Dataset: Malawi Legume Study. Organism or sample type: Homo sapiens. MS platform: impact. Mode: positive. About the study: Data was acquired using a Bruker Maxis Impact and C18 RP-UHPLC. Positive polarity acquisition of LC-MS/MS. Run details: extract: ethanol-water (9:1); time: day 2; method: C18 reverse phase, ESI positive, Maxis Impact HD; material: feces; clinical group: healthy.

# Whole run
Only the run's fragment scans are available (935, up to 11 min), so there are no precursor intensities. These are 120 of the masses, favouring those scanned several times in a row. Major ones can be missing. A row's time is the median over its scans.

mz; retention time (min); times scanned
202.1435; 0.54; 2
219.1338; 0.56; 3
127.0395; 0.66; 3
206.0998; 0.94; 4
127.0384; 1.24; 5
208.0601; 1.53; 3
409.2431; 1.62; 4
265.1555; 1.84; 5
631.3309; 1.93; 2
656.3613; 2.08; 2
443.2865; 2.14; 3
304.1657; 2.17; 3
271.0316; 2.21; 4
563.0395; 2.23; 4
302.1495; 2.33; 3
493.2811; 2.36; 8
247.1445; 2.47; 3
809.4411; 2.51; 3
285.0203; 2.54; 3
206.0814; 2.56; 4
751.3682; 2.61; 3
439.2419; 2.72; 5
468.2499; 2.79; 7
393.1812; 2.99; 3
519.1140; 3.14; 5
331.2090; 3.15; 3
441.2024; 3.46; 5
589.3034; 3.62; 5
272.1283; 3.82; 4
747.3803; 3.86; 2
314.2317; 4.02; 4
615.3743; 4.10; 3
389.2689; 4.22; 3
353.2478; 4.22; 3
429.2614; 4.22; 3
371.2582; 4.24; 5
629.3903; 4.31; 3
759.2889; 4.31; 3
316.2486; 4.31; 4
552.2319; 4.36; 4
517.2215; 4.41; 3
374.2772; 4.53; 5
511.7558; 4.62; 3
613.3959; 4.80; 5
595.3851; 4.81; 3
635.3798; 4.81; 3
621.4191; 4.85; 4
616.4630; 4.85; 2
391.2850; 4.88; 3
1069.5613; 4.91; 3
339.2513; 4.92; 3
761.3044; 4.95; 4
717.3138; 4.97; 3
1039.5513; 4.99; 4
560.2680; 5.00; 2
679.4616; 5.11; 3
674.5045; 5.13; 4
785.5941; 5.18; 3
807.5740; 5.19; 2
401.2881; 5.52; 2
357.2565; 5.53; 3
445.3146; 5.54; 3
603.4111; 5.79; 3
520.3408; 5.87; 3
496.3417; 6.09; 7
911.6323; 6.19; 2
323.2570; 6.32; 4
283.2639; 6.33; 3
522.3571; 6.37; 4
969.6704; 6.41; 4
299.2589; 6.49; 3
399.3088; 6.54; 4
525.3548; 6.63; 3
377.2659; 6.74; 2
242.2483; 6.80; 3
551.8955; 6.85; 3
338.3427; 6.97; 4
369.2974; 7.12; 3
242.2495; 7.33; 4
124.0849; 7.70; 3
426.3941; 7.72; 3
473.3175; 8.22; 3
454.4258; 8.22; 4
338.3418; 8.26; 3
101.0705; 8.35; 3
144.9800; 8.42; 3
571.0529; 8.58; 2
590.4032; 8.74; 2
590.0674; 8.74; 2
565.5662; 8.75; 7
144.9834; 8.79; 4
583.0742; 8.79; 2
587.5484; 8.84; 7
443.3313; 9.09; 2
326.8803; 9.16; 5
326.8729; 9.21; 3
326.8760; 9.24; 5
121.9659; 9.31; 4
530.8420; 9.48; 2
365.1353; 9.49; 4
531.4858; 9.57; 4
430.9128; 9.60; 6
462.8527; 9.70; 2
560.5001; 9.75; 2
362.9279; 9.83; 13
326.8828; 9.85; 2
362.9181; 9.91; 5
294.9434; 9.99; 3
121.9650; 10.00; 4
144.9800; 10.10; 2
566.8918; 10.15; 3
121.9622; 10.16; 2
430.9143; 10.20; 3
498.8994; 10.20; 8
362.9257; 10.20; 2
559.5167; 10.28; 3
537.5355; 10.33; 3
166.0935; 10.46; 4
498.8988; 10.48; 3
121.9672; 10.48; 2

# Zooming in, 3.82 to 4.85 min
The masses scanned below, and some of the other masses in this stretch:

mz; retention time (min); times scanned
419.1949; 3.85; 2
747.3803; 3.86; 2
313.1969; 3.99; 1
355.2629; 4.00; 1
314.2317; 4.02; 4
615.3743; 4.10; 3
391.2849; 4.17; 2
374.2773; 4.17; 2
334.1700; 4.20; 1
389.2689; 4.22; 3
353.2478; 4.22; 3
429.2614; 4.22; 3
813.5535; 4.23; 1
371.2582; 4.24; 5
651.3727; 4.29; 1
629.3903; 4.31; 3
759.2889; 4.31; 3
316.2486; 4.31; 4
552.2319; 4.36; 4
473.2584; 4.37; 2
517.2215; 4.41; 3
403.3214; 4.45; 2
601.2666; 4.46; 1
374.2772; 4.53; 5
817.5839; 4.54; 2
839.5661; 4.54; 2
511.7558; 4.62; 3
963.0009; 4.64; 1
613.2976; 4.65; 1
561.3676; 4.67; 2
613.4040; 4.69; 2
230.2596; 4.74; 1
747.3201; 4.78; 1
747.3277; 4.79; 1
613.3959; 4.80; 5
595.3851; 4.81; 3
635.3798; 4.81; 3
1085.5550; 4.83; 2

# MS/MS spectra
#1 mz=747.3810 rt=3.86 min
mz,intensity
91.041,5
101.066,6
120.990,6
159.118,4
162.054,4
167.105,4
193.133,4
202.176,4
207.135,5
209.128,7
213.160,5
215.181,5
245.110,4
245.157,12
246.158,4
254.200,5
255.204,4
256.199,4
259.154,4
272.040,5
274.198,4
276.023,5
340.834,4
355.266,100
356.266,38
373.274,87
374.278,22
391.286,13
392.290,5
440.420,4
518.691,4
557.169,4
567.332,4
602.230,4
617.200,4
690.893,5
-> Likely formula C36H58O16 ([M+H]+, ion C36H59O16+). Class: Steroids and steroid derivatives.
Structure candidates for C36H58O16 [M+H]+, most likely first: CC(CCC(=O)O)C1CCC2C3C(O)CC4CC(OC5OC(C(=O)O)C(OC6OC(CO)C(O)C(O)C6O)C(O)C5O)CCC4(C)C3CC(O)C12C (in silico), p=9% | CC(CCC(=O)O)C1CCC2C3C(O)CC4CC(OC5OC(C(=O)O)C(O)C(OC6OC(CO)C(O)C(O)C6O)C5O)CCC4(C)C3CC(O)C12C (in silico), p=7% | none of these, p=84%

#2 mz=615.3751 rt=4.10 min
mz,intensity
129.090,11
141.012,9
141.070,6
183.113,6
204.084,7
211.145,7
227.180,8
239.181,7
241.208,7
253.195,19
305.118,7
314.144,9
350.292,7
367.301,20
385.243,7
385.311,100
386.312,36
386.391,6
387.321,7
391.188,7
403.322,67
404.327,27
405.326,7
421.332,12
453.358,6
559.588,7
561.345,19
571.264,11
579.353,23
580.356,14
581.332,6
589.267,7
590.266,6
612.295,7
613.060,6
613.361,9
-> Likely formula C32H54O11 ([M+H]+, ion C32H55O11+). Class: Steroids and steroid derivatives.

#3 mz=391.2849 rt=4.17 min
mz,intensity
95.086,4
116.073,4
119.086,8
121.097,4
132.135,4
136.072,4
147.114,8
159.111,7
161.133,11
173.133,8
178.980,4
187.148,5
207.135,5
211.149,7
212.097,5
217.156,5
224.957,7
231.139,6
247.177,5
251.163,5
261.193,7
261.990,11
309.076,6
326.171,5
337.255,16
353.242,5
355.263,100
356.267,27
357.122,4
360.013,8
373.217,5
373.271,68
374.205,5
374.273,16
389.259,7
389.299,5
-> The ion is C24H39O4+. Class: Steroids and steroid derivatives.

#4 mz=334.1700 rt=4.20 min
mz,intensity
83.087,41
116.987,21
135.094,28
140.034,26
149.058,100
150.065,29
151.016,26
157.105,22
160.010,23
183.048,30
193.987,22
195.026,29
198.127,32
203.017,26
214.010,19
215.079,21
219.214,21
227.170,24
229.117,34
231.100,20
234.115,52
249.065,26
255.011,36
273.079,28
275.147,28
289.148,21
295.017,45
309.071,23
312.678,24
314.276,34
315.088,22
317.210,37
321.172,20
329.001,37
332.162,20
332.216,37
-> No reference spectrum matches. No formula scored well. Mass differences fit CH3NO to 289.148.

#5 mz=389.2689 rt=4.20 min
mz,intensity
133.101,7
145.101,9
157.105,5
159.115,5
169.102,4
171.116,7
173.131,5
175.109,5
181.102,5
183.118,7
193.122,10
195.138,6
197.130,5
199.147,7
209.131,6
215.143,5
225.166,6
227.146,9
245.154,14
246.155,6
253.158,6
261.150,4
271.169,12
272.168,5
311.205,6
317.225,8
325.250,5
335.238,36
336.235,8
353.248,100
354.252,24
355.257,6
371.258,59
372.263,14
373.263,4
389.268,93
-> The ion is C24H37O4+.

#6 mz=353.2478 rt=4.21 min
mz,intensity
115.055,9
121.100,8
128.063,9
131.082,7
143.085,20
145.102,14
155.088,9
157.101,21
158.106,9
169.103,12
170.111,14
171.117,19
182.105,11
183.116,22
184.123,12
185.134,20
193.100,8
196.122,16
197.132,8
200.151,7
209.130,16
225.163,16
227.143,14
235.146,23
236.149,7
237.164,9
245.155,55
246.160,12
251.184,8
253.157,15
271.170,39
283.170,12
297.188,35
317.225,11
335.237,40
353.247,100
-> The ion is C24H33O2+. Possibly formed in the source.

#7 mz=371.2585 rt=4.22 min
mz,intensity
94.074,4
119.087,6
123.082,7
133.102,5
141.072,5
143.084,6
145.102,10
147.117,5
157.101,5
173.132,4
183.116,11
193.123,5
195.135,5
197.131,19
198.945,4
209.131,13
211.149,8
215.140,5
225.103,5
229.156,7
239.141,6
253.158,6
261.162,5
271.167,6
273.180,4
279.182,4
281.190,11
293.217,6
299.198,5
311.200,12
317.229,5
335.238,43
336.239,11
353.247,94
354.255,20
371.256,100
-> The ion is C24H35O3+. Class: Steroids and steroid derivatives.

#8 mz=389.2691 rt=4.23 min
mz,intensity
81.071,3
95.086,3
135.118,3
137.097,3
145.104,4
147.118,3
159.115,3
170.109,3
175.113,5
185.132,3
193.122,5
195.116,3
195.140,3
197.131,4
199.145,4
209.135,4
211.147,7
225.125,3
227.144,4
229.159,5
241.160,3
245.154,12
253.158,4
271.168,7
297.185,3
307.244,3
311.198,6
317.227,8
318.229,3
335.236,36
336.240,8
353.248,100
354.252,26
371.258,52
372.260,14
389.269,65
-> The ion is C24H37O4+.

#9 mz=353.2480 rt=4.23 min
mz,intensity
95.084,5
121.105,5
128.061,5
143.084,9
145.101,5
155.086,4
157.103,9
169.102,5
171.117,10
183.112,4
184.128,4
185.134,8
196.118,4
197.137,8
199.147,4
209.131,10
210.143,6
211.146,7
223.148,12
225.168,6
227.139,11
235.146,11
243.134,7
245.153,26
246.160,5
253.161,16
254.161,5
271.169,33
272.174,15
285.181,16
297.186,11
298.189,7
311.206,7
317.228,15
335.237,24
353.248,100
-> The ion is C24H33O2+. Class: Steroids and steroid derivatives. Possibly formed in the source.

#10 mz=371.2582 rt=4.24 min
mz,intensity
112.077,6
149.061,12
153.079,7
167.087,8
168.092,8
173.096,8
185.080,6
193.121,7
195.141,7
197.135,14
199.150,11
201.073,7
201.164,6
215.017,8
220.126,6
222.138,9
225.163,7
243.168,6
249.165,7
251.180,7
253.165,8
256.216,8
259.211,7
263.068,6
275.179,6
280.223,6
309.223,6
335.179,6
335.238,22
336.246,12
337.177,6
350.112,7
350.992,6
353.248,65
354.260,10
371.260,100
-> The ion is C24H35O3+.

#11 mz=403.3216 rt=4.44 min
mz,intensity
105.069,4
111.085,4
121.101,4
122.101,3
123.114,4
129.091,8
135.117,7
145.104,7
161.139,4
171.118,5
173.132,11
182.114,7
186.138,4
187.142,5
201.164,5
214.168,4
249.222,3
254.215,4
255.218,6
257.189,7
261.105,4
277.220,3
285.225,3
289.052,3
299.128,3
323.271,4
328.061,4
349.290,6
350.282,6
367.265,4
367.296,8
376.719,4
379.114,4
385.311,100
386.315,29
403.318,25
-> Ion formula probably C26H43O3+.

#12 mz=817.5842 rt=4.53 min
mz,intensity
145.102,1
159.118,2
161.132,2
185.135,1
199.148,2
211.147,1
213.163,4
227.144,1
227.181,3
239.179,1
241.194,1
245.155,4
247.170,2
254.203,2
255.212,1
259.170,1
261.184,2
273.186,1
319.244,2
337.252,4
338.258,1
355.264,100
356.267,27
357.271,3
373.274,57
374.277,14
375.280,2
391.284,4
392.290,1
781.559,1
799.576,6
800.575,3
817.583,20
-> The ion is C48H81O10+. Class: Steroids and steroid derivatives.

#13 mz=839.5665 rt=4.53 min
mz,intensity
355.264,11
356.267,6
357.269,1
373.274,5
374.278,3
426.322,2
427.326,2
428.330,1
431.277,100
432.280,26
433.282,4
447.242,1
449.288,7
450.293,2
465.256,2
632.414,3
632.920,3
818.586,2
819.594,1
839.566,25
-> The ion is C48H80NaO10+. Class: Steroids and steroid derivatives.

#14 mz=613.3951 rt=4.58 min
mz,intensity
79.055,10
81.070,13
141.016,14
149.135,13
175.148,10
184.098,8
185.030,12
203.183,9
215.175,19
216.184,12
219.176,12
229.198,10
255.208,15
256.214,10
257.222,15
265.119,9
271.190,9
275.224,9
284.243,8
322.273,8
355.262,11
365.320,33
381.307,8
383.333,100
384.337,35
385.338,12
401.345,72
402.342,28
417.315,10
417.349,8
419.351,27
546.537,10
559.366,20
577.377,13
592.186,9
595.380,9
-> The ion is C33H57O10+. Class: Steroids and steroid derivatives.
Structure candidates for C33H56O10 [M+H]+, most likely first: cholestane-3,7,12,25-tetrol-3-glucuronide, CC(CCCC(C)(C)O)C1CCC2C3C(O)CC4CC(OC5OC(C(=O)O)C(O)C(O)C5O)CCC4(C)C3CC(O)C12C, p=15% | none of these, p=85%

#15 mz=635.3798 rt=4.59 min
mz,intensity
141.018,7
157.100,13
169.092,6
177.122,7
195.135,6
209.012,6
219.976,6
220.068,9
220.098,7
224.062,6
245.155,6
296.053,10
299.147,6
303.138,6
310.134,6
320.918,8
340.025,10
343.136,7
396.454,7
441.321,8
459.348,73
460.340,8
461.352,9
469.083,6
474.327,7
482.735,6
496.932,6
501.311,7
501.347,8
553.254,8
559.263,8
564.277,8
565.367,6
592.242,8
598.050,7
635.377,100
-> The ion is C33H56NaO10+. Class: Steroids and steroid derivatives. Another ion of the same compound would help confirm this.

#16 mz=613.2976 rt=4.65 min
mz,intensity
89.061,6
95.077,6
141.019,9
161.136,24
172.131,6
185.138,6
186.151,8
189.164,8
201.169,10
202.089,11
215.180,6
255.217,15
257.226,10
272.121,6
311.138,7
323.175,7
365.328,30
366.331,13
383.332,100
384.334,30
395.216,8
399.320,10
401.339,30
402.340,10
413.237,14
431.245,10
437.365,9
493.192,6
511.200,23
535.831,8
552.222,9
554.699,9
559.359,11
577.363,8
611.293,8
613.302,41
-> Ion formula probably C33H42N4NaO6+. This scan alone may not settle the call. Some main peaks are unassigned, so the spectrum may be mixed.

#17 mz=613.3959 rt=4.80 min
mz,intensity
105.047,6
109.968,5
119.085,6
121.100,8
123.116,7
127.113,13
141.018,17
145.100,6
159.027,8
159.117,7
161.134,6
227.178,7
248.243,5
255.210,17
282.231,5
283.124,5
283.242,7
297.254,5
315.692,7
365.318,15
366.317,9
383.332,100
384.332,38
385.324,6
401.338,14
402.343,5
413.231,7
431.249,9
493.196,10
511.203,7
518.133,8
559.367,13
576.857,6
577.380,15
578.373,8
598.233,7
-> The ion is C33H57O10+.
Structure candidates for C33H56O10 [M+H]+, most likely first: cholestane-3,7,12,25-tetrol-3-glucuronide, CC(CCCC(C)(C)O)C1CCC2C3C(O)CC4CC(OC5OC(C(=O)O)C(O)C(O)C5O)CCC4(C)C3CC(O)C12C, p=15% | none of these, p=85%

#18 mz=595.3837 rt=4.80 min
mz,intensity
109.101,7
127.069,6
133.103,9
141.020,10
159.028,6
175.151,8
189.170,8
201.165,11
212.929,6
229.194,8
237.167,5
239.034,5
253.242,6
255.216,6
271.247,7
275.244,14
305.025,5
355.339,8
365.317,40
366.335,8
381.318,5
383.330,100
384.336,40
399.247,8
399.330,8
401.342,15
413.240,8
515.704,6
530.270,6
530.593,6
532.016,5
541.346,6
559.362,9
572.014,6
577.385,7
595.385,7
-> The ion is C33H55O9+. Class: Steroids and steroid derivatives.

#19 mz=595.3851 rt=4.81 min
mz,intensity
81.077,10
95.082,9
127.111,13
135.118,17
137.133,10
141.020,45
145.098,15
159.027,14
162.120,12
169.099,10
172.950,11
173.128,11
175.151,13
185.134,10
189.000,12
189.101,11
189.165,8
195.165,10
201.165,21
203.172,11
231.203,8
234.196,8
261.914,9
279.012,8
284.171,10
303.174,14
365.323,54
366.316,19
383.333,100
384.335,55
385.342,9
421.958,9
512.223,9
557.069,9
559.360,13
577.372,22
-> The ion is C33H55O9+.

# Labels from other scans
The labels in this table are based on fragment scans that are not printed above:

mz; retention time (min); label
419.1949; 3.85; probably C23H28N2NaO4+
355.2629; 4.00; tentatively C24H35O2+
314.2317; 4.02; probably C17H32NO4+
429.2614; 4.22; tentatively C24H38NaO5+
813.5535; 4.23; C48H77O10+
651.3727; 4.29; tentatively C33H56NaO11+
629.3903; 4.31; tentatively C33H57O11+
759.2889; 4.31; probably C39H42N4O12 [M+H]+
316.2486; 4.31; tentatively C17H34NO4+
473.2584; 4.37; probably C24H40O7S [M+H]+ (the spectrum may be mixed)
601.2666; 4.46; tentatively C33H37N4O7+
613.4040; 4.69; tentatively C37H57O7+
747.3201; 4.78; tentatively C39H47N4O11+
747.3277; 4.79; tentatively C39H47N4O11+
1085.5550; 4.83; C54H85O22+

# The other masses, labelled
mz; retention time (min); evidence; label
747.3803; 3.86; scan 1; probably C36H58O16 [M+H]+
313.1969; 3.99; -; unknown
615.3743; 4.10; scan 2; probably C32H54O11 [M+H]+
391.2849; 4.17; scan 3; C24H39O4+
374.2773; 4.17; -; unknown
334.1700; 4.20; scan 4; unknown
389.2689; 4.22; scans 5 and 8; C24H37O4+
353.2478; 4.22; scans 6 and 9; C24H33O2+
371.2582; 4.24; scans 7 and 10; C24H35O3+
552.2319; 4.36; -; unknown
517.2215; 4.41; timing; probably [M+2Na-H]+ of the molecule that gives 473.2584 (C24H40O7S)
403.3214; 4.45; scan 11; tentatively C26H43O3+
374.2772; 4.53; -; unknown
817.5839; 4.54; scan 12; C48H81O10+
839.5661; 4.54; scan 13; C48H80NaO10+
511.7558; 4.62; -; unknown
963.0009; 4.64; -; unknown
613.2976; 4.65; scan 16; tentatively C33H42N4NaO6+ (the spectrum may be mixed)
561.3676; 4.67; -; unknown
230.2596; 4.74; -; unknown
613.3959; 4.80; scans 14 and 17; C33H57O10+
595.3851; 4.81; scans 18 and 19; C33H55O9+
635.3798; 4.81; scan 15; probably C33H56NaO10+

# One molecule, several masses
- At 4.37 min, 2 masses probably come from one molecule, C24H40O7S: 473.2584 [M+H]+ and 517.2215 [M+2Na-H]+.